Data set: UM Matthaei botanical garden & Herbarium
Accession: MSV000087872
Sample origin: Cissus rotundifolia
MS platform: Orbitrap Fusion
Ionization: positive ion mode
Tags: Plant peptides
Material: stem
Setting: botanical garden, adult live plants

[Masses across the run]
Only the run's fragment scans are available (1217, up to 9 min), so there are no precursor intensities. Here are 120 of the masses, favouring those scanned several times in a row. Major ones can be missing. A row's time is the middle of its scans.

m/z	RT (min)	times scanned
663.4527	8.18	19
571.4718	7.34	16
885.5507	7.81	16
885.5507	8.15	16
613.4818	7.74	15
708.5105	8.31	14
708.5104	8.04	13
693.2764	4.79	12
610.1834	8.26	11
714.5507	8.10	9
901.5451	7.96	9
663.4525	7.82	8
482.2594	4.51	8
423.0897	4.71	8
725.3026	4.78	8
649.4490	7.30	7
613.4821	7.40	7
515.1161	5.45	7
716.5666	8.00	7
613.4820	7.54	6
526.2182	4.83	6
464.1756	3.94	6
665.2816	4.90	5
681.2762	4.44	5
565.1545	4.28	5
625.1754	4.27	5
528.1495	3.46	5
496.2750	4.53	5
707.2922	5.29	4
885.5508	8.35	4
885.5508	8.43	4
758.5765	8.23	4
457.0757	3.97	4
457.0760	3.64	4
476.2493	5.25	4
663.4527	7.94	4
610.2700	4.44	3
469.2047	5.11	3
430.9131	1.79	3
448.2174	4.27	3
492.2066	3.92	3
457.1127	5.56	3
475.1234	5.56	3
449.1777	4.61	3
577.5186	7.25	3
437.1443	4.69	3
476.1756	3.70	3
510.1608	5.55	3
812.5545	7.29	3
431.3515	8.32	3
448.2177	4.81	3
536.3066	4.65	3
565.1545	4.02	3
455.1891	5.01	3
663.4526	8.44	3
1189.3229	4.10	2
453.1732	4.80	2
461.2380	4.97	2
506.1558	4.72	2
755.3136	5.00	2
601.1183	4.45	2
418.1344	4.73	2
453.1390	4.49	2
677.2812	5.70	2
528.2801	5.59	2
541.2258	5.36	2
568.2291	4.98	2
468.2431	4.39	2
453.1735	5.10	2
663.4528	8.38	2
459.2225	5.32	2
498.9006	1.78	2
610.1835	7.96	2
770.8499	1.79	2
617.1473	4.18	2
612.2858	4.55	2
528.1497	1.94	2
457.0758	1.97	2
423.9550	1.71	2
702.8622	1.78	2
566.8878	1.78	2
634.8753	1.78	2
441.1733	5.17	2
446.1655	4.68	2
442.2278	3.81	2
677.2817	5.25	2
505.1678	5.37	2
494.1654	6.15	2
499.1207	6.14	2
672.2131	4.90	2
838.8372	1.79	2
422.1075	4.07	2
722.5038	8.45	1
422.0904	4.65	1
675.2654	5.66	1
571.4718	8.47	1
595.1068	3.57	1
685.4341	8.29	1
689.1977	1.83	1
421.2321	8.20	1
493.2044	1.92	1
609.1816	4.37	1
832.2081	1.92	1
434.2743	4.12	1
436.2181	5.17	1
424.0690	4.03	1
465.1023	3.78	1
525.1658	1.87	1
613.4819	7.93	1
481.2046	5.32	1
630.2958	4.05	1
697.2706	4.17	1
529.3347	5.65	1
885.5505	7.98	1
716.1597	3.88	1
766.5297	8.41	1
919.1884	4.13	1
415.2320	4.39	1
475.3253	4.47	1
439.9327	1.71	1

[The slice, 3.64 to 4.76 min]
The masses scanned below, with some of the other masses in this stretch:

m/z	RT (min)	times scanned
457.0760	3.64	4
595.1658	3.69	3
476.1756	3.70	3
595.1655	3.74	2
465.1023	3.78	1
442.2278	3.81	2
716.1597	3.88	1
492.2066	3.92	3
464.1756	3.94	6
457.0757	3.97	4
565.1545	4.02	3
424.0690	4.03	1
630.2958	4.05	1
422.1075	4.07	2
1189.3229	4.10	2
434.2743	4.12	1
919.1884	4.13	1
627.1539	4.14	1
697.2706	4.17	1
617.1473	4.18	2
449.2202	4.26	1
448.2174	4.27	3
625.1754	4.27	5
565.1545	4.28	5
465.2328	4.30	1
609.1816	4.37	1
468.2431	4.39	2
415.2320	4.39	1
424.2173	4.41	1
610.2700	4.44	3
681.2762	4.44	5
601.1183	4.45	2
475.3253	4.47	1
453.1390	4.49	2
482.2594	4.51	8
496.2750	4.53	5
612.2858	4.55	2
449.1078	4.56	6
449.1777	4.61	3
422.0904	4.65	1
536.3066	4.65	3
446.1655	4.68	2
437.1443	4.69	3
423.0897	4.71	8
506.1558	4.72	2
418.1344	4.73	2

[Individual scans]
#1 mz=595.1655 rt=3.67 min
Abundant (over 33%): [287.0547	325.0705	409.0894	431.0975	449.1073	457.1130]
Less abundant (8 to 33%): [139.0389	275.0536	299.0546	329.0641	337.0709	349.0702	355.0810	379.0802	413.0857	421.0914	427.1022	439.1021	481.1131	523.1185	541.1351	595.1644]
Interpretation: Composition C27H31O15+; not identified further.
Peak formulas, by exact mass: m/z 139.0389 C7H7O3+ | m/z 287.0547 C15H11O6+ | m/z 299.0546 C16H11O6+ | m/z 325.0705 C18H13O6+ | m/z 337.0709 C19H13O6+ | m/z 355.0810 C19H15O7+ | m/z 413.0857 C21H17O9+ | m/z 427.1022 C22H19O9+ | m/z 431.0975 C21H19O10+ | m/z 449.1073 C21H21O11+ | m/z 457.1130 C23H21O10+ | m/z 481.1131 C25H21O10+ | m/z 541.1351 C27H25O12+ (3 H2O lost) | m/z 595.1644 C27H31O15+ (precursor)

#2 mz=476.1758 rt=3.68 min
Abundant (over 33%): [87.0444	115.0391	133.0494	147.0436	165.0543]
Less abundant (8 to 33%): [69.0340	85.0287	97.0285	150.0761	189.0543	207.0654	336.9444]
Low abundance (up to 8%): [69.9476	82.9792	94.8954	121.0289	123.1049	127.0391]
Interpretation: Composition C20H30NO12+; not identified further.
Peak formulas, by exact mass: m/z 69.0340 C4H5O+ | m/z 85.0287 C4H5O2+ | m/z 87.0444 C4H7O2+ | m/z 97.0285 C5H5O2+ | m/z 115.0391 C5H7O3+ | m/z 121.0289 C7H5O2+ | m/z 127.0391 C6H7O3+ | m/z 133.0494 C5H9O4+ | m/z 147.0436 C9H7O2+ | m/z 150.0761 C5H12NO4+ | m/z 165.0543 C9H9O3+ | m/z 189.0543 C11H9O3+ | m/z 207.0654 C11H11O4+

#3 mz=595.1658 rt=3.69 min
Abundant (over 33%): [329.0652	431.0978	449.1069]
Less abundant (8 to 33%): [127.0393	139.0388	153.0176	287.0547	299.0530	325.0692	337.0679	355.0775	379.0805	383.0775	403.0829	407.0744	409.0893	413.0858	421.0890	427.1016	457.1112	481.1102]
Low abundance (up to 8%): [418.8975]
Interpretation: Composition C27H31O15+; not identified further.
Peak formulas, by exact mass: m/z 127.0393 C6H7O3+ | m/z 139.0388 C7H7O3+ | m/z 153.0176 C7H5O4+ | m/z 287.0547 C15H11O6+ | m/z 329.0652 C17H13O7+ | m/z 383.0775 C20H15O8+ | m/z 413.0858 C21H17O9+ | m/z 427.1016 C22H19O9+ | m/z 431.0978 C21H19O10+ | m/z 449.1069 C21H21O11+ | m/z 457.1112 C23H21O10+

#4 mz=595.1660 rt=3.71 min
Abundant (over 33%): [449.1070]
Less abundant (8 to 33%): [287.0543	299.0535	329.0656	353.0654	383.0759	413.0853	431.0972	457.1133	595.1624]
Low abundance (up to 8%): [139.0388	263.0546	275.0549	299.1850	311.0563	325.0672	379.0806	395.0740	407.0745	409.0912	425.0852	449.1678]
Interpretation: Composition C27H31O15+; not identified further.
Peak formulas, by exact mass: m/z 275.0549 C14H11O6+ | m/z 287.0543 C15H11O6+ | m/z 311.0563 C17H11O6+ | m/z 329.0656 C17H13O7+ | m/z 353.0654 C19H13O7+ | m/z 383.0759 C20H15O8+ | m/z 413.0853 C21H17O9+ | m/z 431.0972 C21H19O10+ | m/z 449.1070 C21H21O11+ | m/z 457.1133 C23H21O10+ | m/z 595.1624 C27H31O15+ (precursor)

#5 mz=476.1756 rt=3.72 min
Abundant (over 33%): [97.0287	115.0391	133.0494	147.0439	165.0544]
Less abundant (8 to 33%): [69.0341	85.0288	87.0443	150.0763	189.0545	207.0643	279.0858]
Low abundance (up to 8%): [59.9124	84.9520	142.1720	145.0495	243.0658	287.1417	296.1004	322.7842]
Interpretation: Composition C20H30NO12+; not identified further.
Peak formulas, by exact mass: m/z 69.0341 C4H5O+ | m/z 85.0288 C4H5O2+ | m/z 87.0443 C4H7O2+ | m/z 97.0287 C5H5O2+ | m/z 115.0391 C5H7O3+ | m/z 133.0494 C5H9O4+ | m/z 145.0495 C6H9O4+ | m/z 147.0439 C9H7O2+ | m/z 150.0763 C5H12NO4+ | m/z 165.0544 C9H9O3+ | m/z 189.0545 C11H9O3+ | m/z 243.0658 C14H11O4+ | m/z 279.0858 C14H15O6+

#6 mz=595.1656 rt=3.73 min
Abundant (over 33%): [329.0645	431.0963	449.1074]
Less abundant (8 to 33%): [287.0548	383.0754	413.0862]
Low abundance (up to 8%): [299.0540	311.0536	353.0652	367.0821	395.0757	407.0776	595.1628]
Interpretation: Composition C27H31O15+; not identified further.
Peak formulas, by exact mass: m/z 287.0548 C15H11O6+ | m/z 299.0540 C16H11O6+ | m/z 329.0645 C17H13O7+ | m/z 353.0652 C19H13O7+ | m/z 383.0754 C20H15O8+ | m/z 413.0862 C21H17O9+ | m/z 431.0963 C21H19O10+ | m/z 449.1074 C21H21O11+ | m/z 595.1628 C27H31O15+ (precursor)

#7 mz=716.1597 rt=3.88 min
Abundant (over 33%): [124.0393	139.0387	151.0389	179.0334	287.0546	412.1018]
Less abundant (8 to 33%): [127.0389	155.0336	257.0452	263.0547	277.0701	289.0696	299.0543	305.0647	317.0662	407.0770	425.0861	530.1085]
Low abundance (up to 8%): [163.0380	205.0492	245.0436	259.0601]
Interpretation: Fragments with one fitting formula: 127.0389 C6H7O3+, 124.0393 C6H6NO2+. Formula candidates: C36H30NO15+, score 0.15. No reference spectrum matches.

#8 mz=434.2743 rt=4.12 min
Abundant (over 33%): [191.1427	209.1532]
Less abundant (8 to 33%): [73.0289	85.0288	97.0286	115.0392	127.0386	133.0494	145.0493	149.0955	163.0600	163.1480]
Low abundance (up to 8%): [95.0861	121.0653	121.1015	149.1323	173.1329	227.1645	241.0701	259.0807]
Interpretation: Tentative composition C21H40NO8+.
Peak formulas, by exact mass: m/z 73.0289 C3H5O2+ | m/z 85.0288 C4H5O2+ | m/z 95.0861 C7H11+ | m/z 97.0286 C5H5O2+ | m/z 115.0392 C5H7O3+ | m/z 121.0653 C8H9O+ | m/z 127.0386 C6H7O3+ | m/z 133.0494 C5H9O4+ | m/z 145.0493 C6H9O4+ | m/z 149.0955 C10H13O+ | m/z 163.0600 C6H11O5+ | m/z 163.1480 C12H19+ | m/z 173.1329 C13H17+ | m/z 191.1427 C13H19O+ | m/z 209.1532 C13H21O2+ | m/z 227.1645 C13H23O3+

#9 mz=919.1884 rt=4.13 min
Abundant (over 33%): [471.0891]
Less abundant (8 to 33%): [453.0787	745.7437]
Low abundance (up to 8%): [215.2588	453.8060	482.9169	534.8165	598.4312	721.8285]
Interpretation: Tentative composition C42H40NaO22+.
Peak formulas, by exact mass: m/z 453.0787 C21H18NaO10+ | m/z 471.0891 C21H20NaO11+

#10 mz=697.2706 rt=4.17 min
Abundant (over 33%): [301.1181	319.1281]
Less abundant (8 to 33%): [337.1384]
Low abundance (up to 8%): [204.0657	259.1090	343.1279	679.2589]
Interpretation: Tentative composition C33H45O16+. This ion alone may not settle the call. Much of the strong signal is not assigned to this ion.

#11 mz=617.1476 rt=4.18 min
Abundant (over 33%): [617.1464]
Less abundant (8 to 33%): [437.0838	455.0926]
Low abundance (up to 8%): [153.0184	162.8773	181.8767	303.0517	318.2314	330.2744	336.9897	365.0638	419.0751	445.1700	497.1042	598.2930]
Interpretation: C27H30NaO15+; most likely C27H30O15 as [M+Na]+. No structure assigned. A better scan would help confirm this.
Peak formulas, by exact mass: m/z 153.0184 C7H5O4+ | m/z 365.0638 C18H14NaO7+ | m/z 419.0751 C21H16NaO8+ | m/z 437.0838 C21H18NaO9+ | m/z 497.1042 C23H22NaO11+ | m/z 617.1464 C27H30NaO15+ (precursor)

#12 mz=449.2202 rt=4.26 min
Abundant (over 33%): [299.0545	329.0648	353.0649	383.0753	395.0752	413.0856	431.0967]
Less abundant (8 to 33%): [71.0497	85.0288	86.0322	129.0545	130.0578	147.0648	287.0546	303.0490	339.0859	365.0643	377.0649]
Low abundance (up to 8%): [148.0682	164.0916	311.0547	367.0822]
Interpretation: Tentative composition C20H34NO10+. What was isolated is the M+1 isotope of that ion.

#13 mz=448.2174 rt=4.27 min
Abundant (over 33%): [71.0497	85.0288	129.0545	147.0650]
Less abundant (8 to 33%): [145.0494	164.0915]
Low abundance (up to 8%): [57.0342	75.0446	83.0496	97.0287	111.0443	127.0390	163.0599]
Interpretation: [M+NH4]+ of C20H30O10; a weak lead is CC1OC(OC2C(O)C(CO)OC(OCCc3ccccc3)C2O)C(O)C(O)C1O or something close to it.
Peak formulas, by exact mass: m/z 57.0342 C3H5O+ | m/z 71.0497 C4H7O+ | m/z 75.0446 C3H7O2+ | m/z 83.0496 C5H7O+ | m/z 85.0288 C4H5O2+ | m/z 111.0443 C6H7O2+ | m/z 127.0390 C6H7O3+ | m/z 129.0545 C6H9O3+ | m/z 145.0494 C6H9O4+ | m/z 147.0650 C6H11O4+ | m/z 164.0915 C6H14NO4+

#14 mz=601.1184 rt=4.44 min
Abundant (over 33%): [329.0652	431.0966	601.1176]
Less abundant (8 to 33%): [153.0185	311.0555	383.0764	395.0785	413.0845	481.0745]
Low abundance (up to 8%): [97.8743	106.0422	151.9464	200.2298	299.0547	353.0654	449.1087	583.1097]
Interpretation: [M+H]+ of C28H24O15; a weak lead is O=C(OC1C(c2c(O)cc(O)c3c(=O)cc(-c4ccc(O)c(O)c4)oc23)OC(CO)C(O)C1O)c1cc(O)c(O)c(O)c1 or something close to it.
Peak formulas, by exact mass: m/z 153.0185 C7H5O4+ | m/z 299.0547 C16H11O6+ | m/z 311.0555 C17H11O6+ | m/z 329.0652 C17H13O7+ | m/z 353.0654 C19H13O7+ | m/z 383.0764 C20H15O8+ | m/z 431.0966 C21H19O10+ | m/z 449.1087 C21H21O11+ | m/z 583.1097 C28H23O14+ (H2O lost) | m/z 601.1176 C28H25O15+ (precursor)
Chance of each structure for C28H24O15 [M+H]+: O=C(OC1C(c2c(O)cc(O)c3c(=O)cc(-c4ccc(O)c(O)c4)oc23)OC(CO)C(O)C1O)c1cc(O)c(O)c(O)c1 (0.31) | 2''-O-Galloylisoorientin, O=C(OC1C(c2c(O)cc3oc(-c4ccc(O)c(O)c4)cc(=O)c3c2O)OC(CO)C(O)C1O)c1cc(O)c(O)c(O)c1 (0.05) | something else (0.64)

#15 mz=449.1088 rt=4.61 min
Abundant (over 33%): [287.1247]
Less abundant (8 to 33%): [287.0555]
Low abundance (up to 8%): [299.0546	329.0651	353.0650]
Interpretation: Composition C21H21O11+; not identified further.

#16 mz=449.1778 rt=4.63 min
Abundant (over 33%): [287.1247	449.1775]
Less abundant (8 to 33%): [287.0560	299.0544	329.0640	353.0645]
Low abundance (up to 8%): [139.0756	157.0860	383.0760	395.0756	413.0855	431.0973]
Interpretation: Tentative composition C21H30NaO9+. A better scan would help confirm this.
Peak formulas, by exact mass: m/z 287.1247 C15H20NaO4+ | m/z 449.1775 C21H30NaO9+ (precursor)

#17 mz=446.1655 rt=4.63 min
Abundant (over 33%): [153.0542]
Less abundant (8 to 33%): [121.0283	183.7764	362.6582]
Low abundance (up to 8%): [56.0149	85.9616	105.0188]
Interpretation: C19H28NO11+; most likely C19H24O11 as [M+NH4]+. No structure assigned. A better scan would help confirm this.
Peak formulas, by exact mass: m/z 105.0188 C3H5O4+ | m/z 121.0283 C7H5O2+ | m/z 153.0542 C8H9O3+
Chance of each structure for C19H24O11 [M+NH4]+: C=CCc1cc(OC)c(O)c(OC2OC(COC(=O)CC(=O)O)C(O)C(O)C2O)c1 (in silico) (0.10) | something else (0.90)

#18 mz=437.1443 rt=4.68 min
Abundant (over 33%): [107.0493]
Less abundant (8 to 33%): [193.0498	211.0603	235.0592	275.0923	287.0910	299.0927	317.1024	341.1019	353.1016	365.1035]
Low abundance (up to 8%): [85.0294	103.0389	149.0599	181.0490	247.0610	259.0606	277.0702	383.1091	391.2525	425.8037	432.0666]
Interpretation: Likely Nothofagin, O=C(CCc1ccc(O)cc1)c1c(O)cc(O)c(C2OC(CO)C(O)C(O)C2O)c1O or a close isomer (C21H24O10, [M+H]+).
Peak formulas, by exact mass: m/z 85.0294 C4H5O2+ | m/z 107.0493 C7H7O+ | m/z 149.0599 C9H9O2+ | m/z 181.0490 C9H9O4+ | m/z 193.0498 C10H9O4+ | m/z 211.0603 C10H11O5+ | m/z 247.0610 C13H11O5+ | m/z 275.0923 C15H15O5+ | m/z 277.0702 C14H13O6+ | m/z 287.0910 C16H15O5+ | m/z 299.0927 C17H15O5+ | m/z 317.1024 C17H17O6+ | m/z 341.1019 C19H17O6+ | m/z 353.1016 C20H17O6+ | m/z 365.1035 C21H17O6+
Chance of each structure for C21H24O10 [M+H]+: Nothofagin, O=C(CCc1ccc(O)cc1)c1c(O)cc(O)c(C2OC(CO)C(O)C(O)C2O)c1O (0.47) | Phloridzin, O=C(CCc1ccc(O)cc1)c1c(O)cc(O)cc1OC1OC(CO)C(O)C(O)C1O (0.03) | something else (0.50)

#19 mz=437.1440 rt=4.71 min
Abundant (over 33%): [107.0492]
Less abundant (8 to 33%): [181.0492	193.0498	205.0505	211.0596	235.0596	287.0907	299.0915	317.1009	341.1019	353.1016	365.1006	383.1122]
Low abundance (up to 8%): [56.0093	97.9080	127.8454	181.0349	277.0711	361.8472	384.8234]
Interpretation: Likely Nothofagin, O=C(CCc1ccc(O)cc1)c1c(O)cc(O)c(C2OC(CO)C(O)C(O)C2O)c1O or a close isomer (C21H24O10, [M+H]+).
Peak formulas, by exact mass: m/z 107.0492 C7H7O+ | m/z 181.0349 C5H9O7+ | m/z 181.0492 C9H9O4+ | m/z 193.0498 C10H9O4+ | m/z 205.0505 C11H9O4+ | m/z 211.0596 C10H11O5+ | m/z 235.0596 C12H11O5+ | m/z 277.0711 C14H13O6+ | m/z 287.0907 C16H15O5+ | m/z 299.0915 C17H15O5+ | m/z 317.1009 C17H17O6+ | m/z 341.1019 C19H17O6+ | m/z 353.1016 C20H17O6+ | m/z 365.1006 C21H17O6+ | m/z 383.1122 C21H19O7+ (3 H2O lost)
Chance of each structure for C21H24O10 [M+H]+: Nothofagin, O=C(CCc1ccc(O)cc1)c1c(O)cc(O)c(C2OC(CO)C(O)C(O)C2O)c1O (0.46) | Phloridzin, O=C(CCc1ccc(O)cc1)c1c(O)cc(O)cc1OC1OC(CO)C(O)C(O)C1O (0.03) | something else (0.51)

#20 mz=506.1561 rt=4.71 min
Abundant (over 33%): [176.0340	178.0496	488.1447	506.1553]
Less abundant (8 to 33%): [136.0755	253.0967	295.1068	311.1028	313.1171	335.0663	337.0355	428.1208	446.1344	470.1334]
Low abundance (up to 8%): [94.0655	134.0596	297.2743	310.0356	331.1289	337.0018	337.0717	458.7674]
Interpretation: Neutral losses: H2O to 488.1447, C2H4O2 to 446.1344. Fragments with one fitting formula: 94.0655 C6H8N+. Formula candidates: C26H24N3O8+, score 0.37. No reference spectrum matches.

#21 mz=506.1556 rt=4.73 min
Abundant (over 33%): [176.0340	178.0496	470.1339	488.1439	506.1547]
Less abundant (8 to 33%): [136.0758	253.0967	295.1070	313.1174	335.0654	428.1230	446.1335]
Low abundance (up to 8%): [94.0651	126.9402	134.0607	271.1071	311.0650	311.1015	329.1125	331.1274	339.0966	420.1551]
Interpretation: Neutral losses: 2 H2O to 470.1339. Formula candidates: C26H24N3O8+, score 0.57. If right, neutral C26H23N3O8, [M+H]+. Assuming C26H24N3O8+: peaks explained: 488.1439 C26H22N3O7+, 470.1339 C26H20N3O6+, 446.1335 C24H20N3O6+, 428.1230 C24H18N3O5+, 420.1551 C23H22N3O5+, 335.0654 C18H11N2O5+, 329.1125 C17H17N2O5+, 313.1174 C17H17N2O4+, 311.1015 C17H15N2O4+, 295.1070 C17H15N2O3+, 271.1071 C15H15N2O3+, 253.0967 C15H13N2O2+, 178.0496 C9H8NO3+, 176.0340 C9H6NO3+, 136.0758 C8H10NO+, 134.0607 C8H8NO+, 94.0651 C6H8N+. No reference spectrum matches.

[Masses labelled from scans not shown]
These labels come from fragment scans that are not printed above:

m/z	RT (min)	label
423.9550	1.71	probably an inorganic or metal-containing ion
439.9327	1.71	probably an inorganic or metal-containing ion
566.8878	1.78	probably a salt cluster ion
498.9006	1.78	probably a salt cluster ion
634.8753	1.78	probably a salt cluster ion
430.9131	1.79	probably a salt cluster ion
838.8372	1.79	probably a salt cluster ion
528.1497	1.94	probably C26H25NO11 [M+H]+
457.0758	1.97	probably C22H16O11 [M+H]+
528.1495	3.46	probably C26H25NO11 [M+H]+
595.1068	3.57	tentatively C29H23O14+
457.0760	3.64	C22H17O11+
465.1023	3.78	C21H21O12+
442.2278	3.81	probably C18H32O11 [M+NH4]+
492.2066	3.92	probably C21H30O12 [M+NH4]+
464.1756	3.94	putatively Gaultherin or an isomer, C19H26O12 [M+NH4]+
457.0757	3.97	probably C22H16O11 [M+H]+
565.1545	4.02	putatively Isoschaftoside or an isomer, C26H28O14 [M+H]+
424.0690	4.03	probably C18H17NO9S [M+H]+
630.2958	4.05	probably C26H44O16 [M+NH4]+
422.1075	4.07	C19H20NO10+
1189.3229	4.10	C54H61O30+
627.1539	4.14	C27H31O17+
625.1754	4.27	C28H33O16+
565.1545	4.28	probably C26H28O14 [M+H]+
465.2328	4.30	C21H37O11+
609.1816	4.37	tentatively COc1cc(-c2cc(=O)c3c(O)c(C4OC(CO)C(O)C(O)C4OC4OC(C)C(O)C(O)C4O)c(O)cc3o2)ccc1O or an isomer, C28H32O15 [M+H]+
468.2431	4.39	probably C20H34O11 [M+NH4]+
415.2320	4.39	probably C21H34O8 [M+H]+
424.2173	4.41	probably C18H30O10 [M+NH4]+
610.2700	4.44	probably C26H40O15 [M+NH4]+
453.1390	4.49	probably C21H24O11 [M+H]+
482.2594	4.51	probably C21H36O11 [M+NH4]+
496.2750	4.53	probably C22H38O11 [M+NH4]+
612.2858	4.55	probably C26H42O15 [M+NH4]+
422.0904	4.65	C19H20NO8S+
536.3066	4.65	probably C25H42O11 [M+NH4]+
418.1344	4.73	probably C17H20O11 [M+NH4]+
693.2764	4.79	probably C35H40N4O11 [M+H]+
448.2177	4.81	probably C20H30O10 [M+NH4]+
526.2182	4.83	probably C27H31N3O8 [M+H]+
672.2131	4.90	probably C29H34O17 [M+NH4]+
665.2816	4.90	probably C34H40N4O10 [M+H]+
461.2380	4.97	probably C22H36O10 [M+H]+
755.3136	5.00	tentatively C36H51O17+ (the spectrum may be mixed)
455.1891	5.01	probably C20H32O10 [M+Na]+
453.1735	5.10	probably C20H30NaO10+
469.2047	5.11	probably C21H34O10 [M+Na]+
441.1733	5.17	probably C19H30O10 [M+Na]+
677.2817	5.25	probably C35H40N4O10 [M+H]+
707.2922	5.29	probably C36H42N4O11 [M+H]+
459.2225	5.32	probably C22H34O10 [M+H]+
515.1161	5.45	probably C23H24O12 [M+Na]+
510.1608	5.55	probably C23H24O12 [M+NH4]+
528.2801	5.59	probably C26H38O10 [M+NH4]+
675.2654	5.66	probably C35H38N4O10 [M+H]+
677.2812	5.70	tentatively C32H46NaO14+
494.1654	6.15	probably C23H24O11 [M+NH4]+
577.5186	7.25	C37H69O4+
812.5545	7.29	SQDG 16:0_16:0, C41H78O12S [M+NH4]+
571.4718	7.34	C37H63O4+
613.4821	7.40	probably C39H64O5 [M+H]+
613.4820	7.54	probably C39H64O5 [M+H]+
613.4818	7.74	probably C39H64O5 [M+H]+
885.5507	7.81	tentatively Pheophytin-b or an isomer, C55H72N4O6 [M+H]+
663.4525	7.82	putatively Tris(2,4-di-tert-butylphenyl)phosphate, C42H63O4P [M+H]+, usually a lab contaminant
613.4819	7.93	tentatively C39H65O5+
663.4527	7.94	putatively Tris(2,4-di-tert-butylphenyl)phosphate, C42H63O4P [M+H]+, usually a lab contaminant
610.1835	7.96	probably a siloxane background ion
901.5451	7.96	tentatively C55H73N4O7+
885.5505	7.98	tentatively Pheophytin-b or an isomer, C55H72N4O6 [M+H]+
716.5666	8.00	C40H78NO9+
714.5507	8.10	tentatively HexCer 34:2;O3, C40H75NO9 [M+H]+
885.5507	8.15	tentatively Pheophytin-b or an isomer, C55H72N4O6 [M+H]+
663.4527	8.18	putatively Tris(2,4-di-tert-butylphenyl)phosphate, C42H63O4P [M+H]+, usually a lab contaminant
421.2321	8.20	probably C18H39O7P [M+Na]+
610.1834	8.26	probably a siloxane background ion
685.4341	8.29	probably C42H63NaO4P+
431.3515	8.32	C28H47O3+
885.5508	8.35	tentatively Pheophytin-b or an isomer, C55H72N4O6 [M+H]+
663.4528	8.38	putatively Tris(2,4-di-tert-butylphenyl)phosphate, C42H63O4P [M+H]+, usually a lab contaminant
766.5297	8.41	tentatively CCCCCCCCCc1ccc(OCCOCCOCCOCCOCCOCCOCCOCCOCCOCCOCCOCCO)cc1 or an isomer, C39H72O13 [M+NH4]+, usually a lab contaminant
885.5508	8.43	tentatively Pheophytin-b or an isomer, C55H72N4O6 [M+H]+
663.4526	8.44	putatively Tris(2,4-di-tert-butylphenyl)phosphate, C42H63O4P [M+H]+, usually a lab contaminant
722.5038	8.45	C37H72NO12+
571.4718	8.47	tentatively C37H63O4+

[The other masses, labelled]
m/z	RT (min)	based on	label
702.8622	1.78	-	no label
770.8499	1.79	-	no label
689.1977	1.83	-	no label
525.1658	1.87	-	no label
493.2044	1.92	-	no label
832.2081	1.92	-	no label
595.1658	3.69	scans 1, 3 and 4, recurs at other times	C27H31O15+ (perhaps background, or a peak's tail)
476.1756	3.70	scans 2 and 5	C20H30NO12+
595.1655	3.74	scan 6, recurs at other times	C27H31O15+ (perhaps background, or a peak's tail)
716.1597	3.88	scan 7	no label
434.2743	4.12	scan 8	tentatively C21H40NO8+
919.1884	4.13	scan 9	tentatively C42H40NaO22+
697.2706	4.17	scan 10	tentatively C33H45O16+ (the spectrum may be mixed)
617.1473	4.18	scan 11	probably C27H30O15 [M+Na]+
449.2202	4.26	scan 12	perhaps an isotope peak of C20H34NO10+
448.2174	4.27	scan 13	tentatively CC1OC(OC2C(O)C(CO)OC(OCCc3ccccc3)C2O)C(O)C(O)C1O or an isomer, C20H30O10 [M+NH4]+
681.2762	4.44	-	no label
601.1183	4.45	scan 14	tentatively O=C(OC1C(c2c(O)cc(O)c3c(=O)cc(-c4ccc(O)c(O)c4)oc23)OC(CO)C(O)C1O)c1cc(O)c(O)c(O)c1 or an isomer, C28H24O15 [M+H]+
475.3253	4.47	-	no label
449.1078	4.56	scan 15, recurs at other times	probably C21H21O11+ (perhaps background, or a peak's tail)
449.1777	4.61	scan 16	tentatively C21H30NaO9+
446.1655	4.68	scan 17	probably C19H24O11 [M+NH4]+
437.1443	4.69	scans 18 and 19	likely Nothofagin or an isomer, C21H24O10 [M+H]+
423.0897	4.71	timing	probably [M+Na]+ of the molecule that gives 418.1344 (C17H20O11)
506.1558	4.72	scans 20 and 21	no label
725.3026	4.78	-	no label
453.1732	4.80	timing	probably [M+Na]+ of the molecule that gives 448.2177 (C20H30O10)
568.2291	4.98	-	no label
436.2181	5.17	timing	probably [M+NH4]+ of the molecule that gives 441.1733 (C19H30O10)
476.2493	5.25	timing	probably [M+NH4]+ of the molecule that gives 459.2225 (C22H34O10)
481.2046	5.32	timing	probably [M+Na]+ of the molecule that gives 459.2225 (C22H34O10)
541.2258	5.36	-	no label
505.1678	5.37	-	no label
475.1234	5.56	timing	probably [M+H-H2O]+ of the molecule that gives 510.1608 (C23H24O12)
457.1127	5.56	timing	probably [M+H-2H2O]+ of the molecule that gives 510.1608 (C23H24O12)
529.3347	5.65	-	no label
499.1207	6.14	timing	probably [M+Na]+ of the molecule that gives 494.1654 (C23H24O11)
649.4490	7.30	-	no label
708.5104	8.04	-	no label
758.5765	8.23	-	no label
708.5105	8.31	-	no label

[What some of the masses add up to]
- At 4.73 min, 2 masses probably come from one molecule, C17H20O11: 418.1344 [M+NH4]+ and 423.0897 [M+Na]+.
- At 4.81 min, 2 masses probably come from one molecule, C20H30O10: 448.2177 [M+NH4]+ and 453.1732 [M+Na]+.
- At 5.17 min, 2 masses probably come from one molecule, C19H30O10: 441.1733 [M+Na]+ and 436.2181 [M+NH4]+.
- At 5.32 min, 3 masses probably come from one molecule, C22H34O10: 459.2225 [M+H]+, 481.2046 [M+Na]+ and 476.2493 [M+NH4]+.
- At 5.55 min, 3 masses probably come from one molecule, C23H24O12: 510.1608 [M+NH4]+, 475.1234 [M+H-H2O]+ and 457.1127 [M+H-2H2O]+.
- At 6.15 min, 2 masses probably come from one molecule, C23H24O11: 494.1654 [M+NH4]+ and 499.1207 [M+Na]+.